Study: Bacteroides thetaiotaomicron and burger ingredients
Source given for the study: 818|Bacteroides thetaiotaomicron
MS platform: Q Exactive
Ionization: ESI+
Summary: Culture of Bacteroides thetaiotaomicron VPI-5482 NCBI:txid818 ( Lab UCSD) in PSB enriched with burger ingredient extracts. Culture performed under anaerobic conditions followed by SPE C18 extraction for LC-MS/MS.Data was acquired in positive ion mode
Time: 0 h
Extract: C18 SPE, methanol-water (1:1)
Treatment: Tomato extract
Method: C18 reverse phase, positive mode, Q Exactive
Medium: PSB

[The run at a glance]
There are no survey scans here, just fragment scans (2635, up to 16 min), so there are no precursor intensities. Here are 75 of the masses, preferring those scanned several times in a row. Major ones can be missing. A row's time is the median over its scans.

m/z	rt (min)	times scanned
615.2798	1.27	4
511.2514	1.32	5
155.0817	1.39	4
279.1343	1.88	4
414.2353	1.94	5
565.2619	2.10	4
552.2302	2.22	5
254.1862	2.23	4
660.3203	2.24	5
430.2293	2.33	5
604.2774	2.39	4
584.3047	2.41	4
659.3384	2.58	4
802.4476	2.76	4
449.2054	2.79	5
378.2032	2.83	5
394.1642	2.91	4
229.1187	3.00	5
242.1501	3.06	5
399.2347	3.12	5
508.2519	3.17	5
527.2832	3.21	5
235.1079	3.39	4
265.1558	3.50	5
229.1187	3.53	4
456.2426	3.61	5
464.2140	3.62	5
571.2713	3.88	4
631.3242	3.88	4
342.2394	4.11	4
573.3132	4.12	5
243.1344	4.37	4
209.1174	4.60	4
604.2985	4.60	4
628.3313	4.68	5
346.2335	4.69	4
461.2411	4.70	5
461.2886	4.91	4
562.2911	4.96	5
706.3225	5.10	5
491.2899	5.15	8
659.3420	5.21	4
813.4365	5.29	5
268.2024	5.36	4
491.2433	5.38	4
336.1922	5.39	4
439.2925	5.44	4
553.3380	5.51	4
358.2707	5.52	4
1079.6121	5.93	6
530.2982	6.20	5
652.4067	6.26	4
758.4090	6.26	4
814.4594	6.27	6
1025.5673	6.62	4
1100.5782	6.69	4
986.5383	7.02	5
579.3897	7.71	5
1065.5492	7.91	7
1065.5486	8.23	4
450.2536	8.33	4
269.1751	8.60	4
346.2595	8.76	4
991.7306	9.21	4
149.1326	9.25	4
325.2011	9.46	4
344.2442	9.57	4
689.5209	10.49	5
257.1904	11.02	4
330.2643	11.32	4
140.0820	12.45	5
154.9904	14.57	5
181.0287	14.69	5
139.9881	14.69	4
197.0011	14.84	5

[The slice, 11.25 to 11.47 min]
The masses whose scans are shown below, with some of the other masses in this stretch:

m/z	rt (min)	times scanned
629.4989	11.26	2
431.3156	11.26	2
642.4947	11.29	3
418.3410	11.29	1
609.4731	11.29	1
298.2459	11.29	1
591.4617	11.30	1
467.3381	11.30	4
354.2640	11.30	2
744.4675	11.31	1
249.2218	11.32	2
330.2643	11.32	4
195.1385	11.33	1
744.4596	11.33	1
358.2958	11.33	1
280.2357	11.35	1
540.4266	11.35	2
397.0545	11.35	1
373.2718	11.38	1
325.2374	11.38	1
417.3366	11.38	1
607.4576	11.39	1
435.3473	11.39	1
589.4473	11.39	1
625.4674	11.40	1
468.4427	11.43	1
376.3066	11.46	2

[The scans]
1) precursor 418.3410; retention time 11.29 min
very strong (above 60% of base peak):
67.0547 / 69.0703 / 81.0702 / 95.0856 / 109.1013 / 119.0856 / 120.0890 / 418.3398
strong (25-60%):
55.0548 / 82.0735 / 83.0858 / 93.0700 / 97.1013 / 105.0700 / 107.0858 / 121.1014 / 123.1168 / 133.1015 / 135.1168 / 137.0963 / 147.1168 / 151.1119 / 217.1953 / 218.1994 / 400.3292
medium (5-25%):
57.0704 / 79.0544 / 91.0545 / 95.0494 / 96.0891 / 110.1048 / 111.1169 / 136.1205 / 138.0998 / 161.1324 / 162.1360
Composition C27H45O3+; not identified further. The selected precursor is its M+1 isotope peak. Confidence 0.93.

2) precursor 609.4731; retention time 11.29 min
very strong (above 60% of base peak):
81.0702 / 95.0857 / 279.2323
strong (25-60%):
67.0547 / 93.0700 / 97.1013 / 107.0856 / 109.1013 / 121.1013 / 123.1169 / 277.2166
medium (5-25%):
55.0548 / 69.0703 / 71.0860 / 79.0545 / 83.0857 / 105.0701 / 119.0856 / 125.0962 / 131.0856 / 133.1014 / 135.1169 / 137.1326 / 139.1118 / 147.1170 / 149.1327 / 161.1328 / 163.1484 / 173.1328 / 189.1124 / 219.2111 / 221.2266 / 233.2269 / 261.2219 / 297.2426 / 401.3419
Composition C36H65O7+; not identified further. Another ion of the same compound would help confirm this. Confidence 0.92.
Fragment ions:
  55.0548 C4H7+
  67.0547 C5H7+
  69.0703 C5H9+
  71.0860 C5H11+
  79.0545 C6H7+
  81.0702 C6H9+
  83.0857 C6H11+
  93.0700 C7H9+
  95.0857 C7H11+
  97.1013 C7H13+
  105.0701 C8H9+
  107.0856 C8H11+
  109.1013 C8H13+
  119.0856 C9H11+
  121.1013 C9H13+
  123.1169 C9H15+
  125.0962 C8H13O+
  131.0856 C10H11+
  133.1014 C10H13+
  135.1169 C10H15+
  137.1326 C10H17+
  139.1118 C9H15O+
  147.1170 C11H15+
  149.1327 C11H17+
  161.1328 C12H17+
  163.1484 C12H19+
  173.1328 C13H17+
  189.1124 C9H17O4+
  219.2111 C16H27+
  221.2266 C16H29+
  233.2269 C17H29+
  261.2219 C18H29O+
  277.2166 C18H29O2+
  279.2323 C18H31O2+
  297.2426 C18H33O3+
  401.3419 C27H45O2+

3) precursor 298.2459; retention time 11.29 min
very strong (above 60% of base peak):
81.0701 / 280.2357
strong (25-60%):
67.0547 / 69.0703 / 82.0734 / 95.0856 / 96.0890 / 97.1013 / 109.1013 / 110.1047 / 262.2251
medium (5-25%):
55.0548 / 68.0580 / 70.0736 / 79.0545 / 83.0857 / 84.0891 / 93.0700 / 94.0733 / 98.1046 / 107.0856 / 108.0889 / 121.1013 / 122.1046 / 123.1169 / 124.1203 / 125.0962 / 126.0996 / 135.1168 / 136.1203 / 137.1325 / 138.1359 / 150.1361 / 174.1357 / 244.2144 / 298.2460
Composition C18H33O3+; not identified further. The selected precursor is its M+1 isotope peak. Confidence 0.98.

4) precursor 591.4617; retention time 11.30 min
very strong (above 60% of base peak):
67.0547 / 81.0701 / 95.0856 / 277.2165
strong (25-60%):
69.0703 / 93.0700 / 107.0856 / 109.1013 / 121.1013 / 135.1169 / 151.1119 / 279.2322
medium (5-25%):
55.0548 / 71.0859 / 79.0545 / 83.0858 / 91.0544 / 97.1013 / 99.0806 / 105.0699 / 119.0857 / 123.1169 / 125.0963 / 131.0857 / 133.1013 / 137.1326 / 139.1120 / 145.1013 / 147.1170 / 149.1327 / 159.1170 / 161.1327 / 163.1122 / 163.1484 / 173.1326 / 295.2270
Composition C36H63O6+; not identified further. Confidence 0.99.
Fragment ions:
  55.0548 C4H7+
  67.0547 C5H7+
  69.0703 C5H9+
  71.0859 C5H11+
  79.0545 C6H7+
  81.0701 C6H9+
  83.0858 C6H11+
  91.0544 C7H7+
  93.0700 C7H9+
  95.0856 C7H11+
  97.1013 C7H13+
  99.0806 C6H11O+
  105.0699 C8H9+
  107.0856 C8H11+
  109.1013 C8H13+
  119.0857 C9H11+
  121.1013 C9H13+
  123.1169 C9H15+
  125.0963 C8H13O+
  131.0857 C10H11+
  133.1013 C10H13+
  135.1169 C10H15+
  137.1326 C10H17+
  139.1120 C9H15O+
  145.1013 C11H13+
  147.1170 C11H15+
  149.1327 C11H17+
  151.1119 C10H15O+
  159.1170 C12H15+
  161.1327 C12H17+
  163.1122 C11H15O+
  163.1484 C12H19+
  173.1326 C13H17+
  277.2165 C18H29O2+
  279.2322 C18H31O2+
  295.2270 C18H31O3+

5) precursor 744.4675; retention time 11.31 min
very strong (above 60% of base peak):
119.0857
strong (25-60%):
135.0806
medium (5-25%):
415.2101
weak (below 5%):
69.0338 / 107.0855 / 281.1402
By mass alone: 135.0806 C9H11O+, 119.0857 C9H11+. Formula: undetermined. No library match.

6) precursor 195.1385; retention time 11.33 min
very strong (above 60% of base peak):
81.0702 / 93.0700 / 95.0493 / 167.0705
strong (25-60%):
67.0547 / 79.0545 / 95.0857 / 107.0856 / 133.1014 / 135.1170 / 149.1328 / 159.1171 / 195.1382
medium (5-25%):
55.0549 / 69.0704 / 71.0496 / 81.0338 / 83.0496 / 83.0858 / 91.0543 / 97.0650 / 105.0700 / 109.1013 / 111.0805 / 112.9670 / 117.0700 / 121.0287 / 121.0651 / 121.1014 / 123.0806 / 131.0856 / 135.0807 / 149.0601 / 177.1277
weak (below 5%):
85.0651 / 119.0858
Composition C12H19O2+; not identified further. Confidence 1.00.
Fragment ions:
  55.0549 C4H7+
  67.0547 C5H7+
  69.0704 C5H9+
  71.0496 C4H7O+
  79.0545 C6H7+
  81.0338 C5H5O+
  81.0702 C6H9+
  83.0496 C5H7O+
  83.0858 C6H11+
  85.0651 C5H9O+
  91.0543 C7H7+
  93.0700 C7H9+
  95.0493 C6H7O+
  95.0857 C7H11+
  97.0650 C6H9O+ loss of C6H10O
  105.0700 C8H9+ loss of C4H10O2
  107.0856 C8H11+ loss of C4H8O2
  109.1013 C8H13+ loss of C4H6O2
  111.0805 C7H11O+ loss of C5H8O
  117.0700 C9H9+
  119.0858 C9H11+ loss of C3H8O2
  121.0651 C8H9O+ loss of C4H10O
  121.1014 C9H13+ loss of C3H6O2
  123.0806 C8H11O+ loss of C4H8O
  131.0856 C10H11+
  133.1014 C10H13+ loss of C2H6O2
  135.0807 C9H11O+ loss of C3H8O
  135.1170 C10H15+ loss of C2H4O2
  149.1328 C11H17+ loss of CH2O2
  159.1171 C12H15+ loss of 2 H2O
  177.1277 C12H17O+ loss of H2O
  195.1382 C12H19O2+ (precursor)

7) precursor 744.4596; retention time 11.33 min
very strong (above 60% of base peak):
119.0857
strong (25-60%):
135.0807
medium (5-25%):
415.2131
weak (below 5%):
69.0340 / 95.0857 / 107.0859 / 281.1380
By mass alone: 135.0807 C9H11O+, 119.0857 C9H11+. Candidate ion formulas, none certain: C42H67NO8P+ 0.30. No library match.

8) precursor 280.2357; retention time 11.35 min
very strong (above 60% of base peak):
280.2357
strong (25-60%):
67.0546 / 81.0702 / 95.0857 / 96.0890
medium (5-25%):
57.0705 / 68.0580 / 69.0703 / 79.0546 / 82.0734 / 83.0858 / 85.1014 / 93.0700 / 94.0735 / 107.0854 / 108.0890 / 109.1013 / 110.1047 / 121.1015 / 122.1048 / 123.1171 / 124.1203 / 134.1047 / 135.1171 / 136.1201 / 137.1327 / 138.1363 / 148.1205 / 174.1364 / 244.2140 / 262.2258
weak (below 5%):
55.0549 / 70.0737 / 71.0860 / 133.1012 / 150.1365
Composition C18H31O2+; not identified further. Confidence 0.98. Class: Fatty Acyls. The selected precursor is its M+1 isotope peak.

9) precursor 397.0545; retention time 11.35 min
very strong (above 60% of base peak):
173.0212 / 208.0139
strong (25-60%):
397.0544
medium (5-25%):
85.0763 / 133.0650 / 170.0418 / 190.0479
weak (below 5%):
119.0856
[M+H]+, C16H11ClF6N2O, O=C(NCCc1ncc(C(F)(F)F)cc1Cl)c1ccccc1C(F)(F)F, Fluopyram [level 2].
Fragment ions:
  170.0418 C8H6F2NO+
  173.0212 C8H4F3O+ from *C(=O)c1ccccc1C(F)(F)F
  190.0479 C8H7F3NO+ from *NC(=O)c1ccccc1C(F)(F)F
  208.0139 C8H6ClF3N+ from *CCc1ncc(C(F)(F)F)cc1Cl
  397.0544 C16H12ClF6N2O+ (precursor)

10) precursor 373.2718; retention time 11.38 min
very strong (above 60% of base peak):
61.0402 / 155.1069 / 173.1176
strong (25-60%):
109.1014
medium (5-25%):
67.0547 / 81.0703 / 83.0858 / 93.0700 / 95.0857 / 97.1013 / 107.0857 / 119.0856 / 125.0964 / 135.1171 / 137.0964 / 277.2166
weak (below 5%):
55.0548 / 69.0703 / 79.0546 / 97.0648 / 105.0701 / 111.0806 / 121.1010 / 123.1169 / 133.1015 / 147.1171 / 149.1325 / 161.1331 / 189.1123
Best ion formula, uncertain: C19H37N2O5+. A better scan would help confirm this. Confidence 0.69.
Fragment ions:
  67.0547 C5H7+
  69.0703 C5H9+
  81.0703 C6H9+
  83.0858 C6H11+
  93.0700 C7H9+
  95.0857 C7H11+
  97.1013 C7H13+
  107.0857 C8H11+
  109.1014 C8H13+
  119.0856 C9H11+
  121.1010 C9H13+
  123.1169 C9H15+
  125.0964 C8H13O+
  133.1015 C10H13+
  135.1171 C10H15+
  137.0964 C9H13O+
  155.1069 C9H15O2+
  173.1176 C9H17O3+
  189.1123 C9H17O4+
  277.2166 C18H29O2+

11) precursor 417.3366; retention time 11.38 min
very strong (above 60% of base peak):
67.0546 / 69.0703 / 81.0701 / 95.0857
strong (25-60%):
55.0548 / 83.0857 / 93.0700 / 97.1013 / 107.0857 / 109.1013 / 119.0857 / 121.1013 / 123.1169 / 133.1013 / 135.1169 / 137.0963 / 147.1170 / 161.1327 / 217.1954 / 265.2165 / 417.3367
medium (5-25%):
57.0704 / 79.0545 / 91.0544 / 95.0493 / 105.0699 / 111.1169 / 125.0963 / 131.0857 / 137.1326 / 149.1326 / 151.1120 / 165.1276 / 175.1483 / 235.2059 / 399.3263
Composition C27H45O3+; not identified further. Confidence 1.00.
Fragment ions:
  55.0548 C4H7+
  57.0704 C4H9+
  67.0546 C5H7+
  69.0703 C5H9+
  79.0545 C6H7+
  81.0701 C6H9+
  83.0857 C6H11+
  91.0544 C7H7+
  93.0700 C7H9+
  95.0493 C6H7O+
  95.0857 C7H11+
  97.1013 C7H13+
  105.0699 C8H9+
  107.0857 C8H11+
  109.1013 C8H13+
  111.1169 C8H15+
  119.0857 C9H11+
  121.1013 C9H13+
  123.1169 C9H15+
  125.0963 C8H13O+
  131.0857 C10H11+
  133.1013 C10H13+
  135.1169 C10H15+
  137.0963 C9H13O+
  137.1326 C10H17+
  147.1170 C11H15+
  149.1326 C11H17+
  151.1120 C10H15O+
  161.1327 C12H17+
  165.1276 C11H17O+
  175.1483 C13H19+
  217.1954 C16H25+
  235.2059 C16H27O+
  265.2165 C17H29O2+
  399.3263 C27H43O2+ loss of H2O
  417.3367 C27H45O3+ (precursor)

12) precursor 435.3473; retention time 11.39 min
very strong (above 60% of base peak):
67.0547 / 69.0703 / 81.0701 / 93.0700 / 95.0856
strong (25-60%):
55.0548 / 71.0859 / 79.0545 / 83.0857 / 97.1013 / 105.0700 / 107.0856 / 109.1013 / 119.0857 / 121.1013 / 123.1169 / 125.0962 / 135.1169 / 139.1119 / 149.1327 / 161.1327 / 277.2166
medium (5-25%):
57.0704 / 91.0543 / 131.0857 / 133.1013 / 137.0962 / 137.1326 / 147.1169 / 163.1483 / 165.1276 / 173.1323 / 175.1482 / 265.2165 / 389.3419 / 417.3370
Composition C27H47O4+; not identified further. Confidence 0.97.
Fragment ions:
  55.0548 C4H7+
  57.0704 C4H9+
  67.0547 C5H7+
  69.0703 C5H9+
  71.0859 C5H11+
  79.0545 C6H7+
  81.0701 C6H9+
  83.0857 C6H11+
  91.0543 C7H7+
  93.0700 C7H9+
  95.0856 C7H11+
  97.1013 C7H13+
  105.0700 C8H9+
  107.0856 C8H11+
  109.1013 C8H13+
  119.0857 C9H11+
  121.1013 C9H13+
  123.1169 C9H15+
  125.0962 C8H13O+
  131.0857 C10H11+
  133.1013 C10H13+
  135.1169 C10H15+
  137.0962 C9H13O+
  137.1326 C10H17+
  139.1119 C9H15O+
  147.1169 C11H15+
  149.1327 C11H17+
  161.1327 C12H17+
  163.1483 C12H19+
  165.1276 C11H17O+
  173.1323 C13H17+
  175.1482 C13H19+
  265.2165 C17H29O2+
  277.2166 C18H29O2+
  389.3419 C26H45O2+ loss of CH2O2
  417.3370 C27H45O3+ loss of H2O

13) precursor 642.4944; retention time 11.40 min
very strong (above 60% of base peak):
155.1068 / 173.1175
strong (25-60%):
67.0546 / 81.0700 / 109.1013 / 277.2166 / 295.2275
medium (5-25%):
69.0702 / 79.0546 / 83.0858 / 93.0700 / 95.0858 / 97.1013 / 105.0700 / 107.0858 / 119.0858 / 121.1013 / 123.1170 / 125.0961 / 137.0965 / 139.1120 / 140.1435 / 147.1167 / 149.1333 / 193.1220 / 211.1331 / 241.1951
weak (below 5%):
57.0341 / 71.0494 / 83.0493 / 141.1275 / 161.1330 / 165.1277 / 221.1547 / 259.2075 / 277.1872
Best ion formula, uncertain: C36H68NO8+. Another ion of the same compound would help confirm this. Confidence 0.87.
Fragment ions:
  57.0341 C3H5O+
  67.0546 C5H7+
  69.0702 C5H9+
  79.0546 C6H7+
  81.0700 C6H9+
  83.0493 C5H7O+
  83.0858 C6H11+
  93.0700 C7H9+
  95.0858 C7H11+
  97.1013 C7H13+
  105.0700 C8H9+
  107.0858 C8H11+
  109.1013 C8H13+
  119.0858 C9H11+
  121.1013 C9H13+
  123.1170 C9H15+
  125.0961 C8H13O+
  137.0965 C9H13O+
  139.1120 C9H15O+
  140.1435 C9H18N+
  147.1167 C11H15+
  149.1333 C11H17+
  155.1068 C9H15O2+
  161.1330 C12H17+
  165.1277 C11H17O+
  173.1175 C9H17O3+
  193.1220 C12H17O2+
  211.1331 C12H19O3+
  241.1951 C18H25+
  277.2166 C18H29O2+
  295.2275 C18H31O3+

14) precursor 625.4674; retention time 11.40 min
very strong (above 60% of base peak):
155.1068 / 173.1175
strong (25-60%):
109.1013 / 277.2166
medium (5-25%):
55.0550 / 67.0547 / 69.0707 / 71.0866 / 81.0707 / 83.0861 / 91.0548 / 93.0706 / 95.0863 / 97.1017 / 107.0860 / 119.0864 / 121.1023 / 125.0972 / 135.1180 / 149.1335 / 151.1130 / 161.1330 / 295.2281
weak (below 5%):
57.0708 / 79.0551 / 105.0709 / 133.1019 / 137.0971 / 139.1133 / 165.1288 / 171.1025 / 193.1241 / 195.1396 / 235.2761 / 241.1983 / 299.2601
Best ion formula, uncertain: C36H65O8+. Another ion of the same compound would help confirm this. Confidence 0.74.
Fragment ions:
  55.0550 C4H7+
  57.0708 C4H9+
  67.0547 C5H7+
  69.0707 C5H9+
  71.0866 C5H11+
  81.0707 C6H9+
  83.0861 C6H11+
  91.0548 C7H7+
  93.0706 C7H9+
  95.0863 C7H11+
  97.1017 C7H13+
  107.0860 C8H11+
  109.1013 C8H13+
  119.0864 C9H11+
  121.1023 C9H13+
  125.0972 C8H13O+
  135.1180 C10H15+
  137.0971 C9H13O+
  149.1335 C11H17+
  155.1068 C9H15O2+
  161.1330 C12H17+
  171.1025 C9H15O3+
  173.1175 C9H17O3+
  277.2166 C18H29O2+
  295.2281 C18H31O3+

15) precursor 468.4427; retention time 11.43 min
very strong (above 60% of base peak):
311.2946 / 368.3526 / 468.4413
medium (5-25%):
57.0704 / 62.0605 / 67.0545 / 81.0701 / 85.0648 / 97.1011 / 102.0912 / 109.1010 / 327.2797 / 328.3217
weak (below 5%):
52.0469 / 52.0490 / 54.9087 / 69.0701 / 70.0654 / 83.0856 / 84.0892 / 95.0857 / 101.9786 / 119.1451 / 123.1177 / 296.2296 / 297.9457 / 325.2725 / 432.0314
Tentatively CCCCCCCCCCCCCCCCCC(=O)OCCN1C(C)(C)CC(O)CC1(C)C or a related isomer (C29H57NO3, [M+H]+). Confidence 0.70.
Fragment ions:
  57.0704 C4H9+
  62.0605 C2H8NO+
  67.0545 C5H7+
  69.0701 C5H9+
  70.0654 C4H8N+
  81.0701 C6H9+
  83.0856 C6H11+
  85.0648 C5H9O+
  95.0857 C7H11+
  97.1011 C7H13+
  102.0912 C5H12NO+
  109.1010 C8H13+
  123.1177 C9H15+
  311.2946 C20H39O2+
  328.3217 C20H42NO2+
  368.3526 C23H46NO2+
  468.4413 C29H58NO3+ (precursor)

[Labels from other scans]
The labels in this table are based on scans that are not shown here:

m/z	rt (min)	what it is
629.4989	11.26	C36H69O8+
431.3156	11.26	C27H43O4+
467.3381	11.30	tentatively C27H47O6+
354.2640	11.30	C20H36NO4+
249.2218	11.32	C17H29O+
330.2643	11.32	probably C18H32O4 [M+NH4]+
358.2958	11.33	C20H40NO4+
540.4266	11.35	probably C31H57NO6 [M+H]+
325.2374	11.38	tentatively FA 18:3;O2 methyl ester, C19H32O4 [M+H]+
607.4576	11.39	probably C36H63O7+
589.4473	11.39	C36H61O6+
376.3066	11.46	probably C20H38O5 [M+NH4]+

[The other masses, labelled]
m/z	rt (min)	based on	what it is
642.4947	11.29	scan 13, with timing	probably [2M+NH4]+ of the molecule that gives 330.2643 (C18H32O4)
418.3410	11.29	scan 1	perhaps an isotope peak of C27H45O3+
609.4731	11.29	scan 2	probably C36H65O7+
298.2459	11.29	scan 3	perhaps an isotope peak of C18H33O3+
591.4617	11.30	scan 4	C36H63O6+
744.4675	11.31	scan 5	unknown
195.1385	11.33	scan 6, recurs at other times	C12H19O2+ (perhaps background, or a peak's tail)
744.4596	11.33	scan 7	unknown
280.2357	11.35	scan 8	perhaps an isotope peak of C18H31O2+
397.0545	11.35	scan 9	putatively Fluopyram, C16H11ClF6N2O [M+H]+
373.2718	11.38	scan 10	tentatively C19H37N2O5+
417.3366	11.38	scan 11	C27H45O3+
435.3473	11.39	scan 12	C27H47O4+
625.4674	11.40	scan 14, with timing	probably [2M+H]+ of the molecule that gives 330.2643 (C18H32O4)
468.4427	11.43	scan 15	tentatively CCCCCCCCCCCCCCCCCC(=O)OCCN1C(C)(C)CC(O)CC1(C)C or an isomer, C29H57NO3 [M+H]+, usually a lab contaminant

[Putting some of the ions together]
- At 11.32 min, 3 masses probably come from one molecule, C18H32O4: 330.2643 [M+NH4]+, 625.4674 [2M+H]+ and 642.4947 [2M+NH4]+.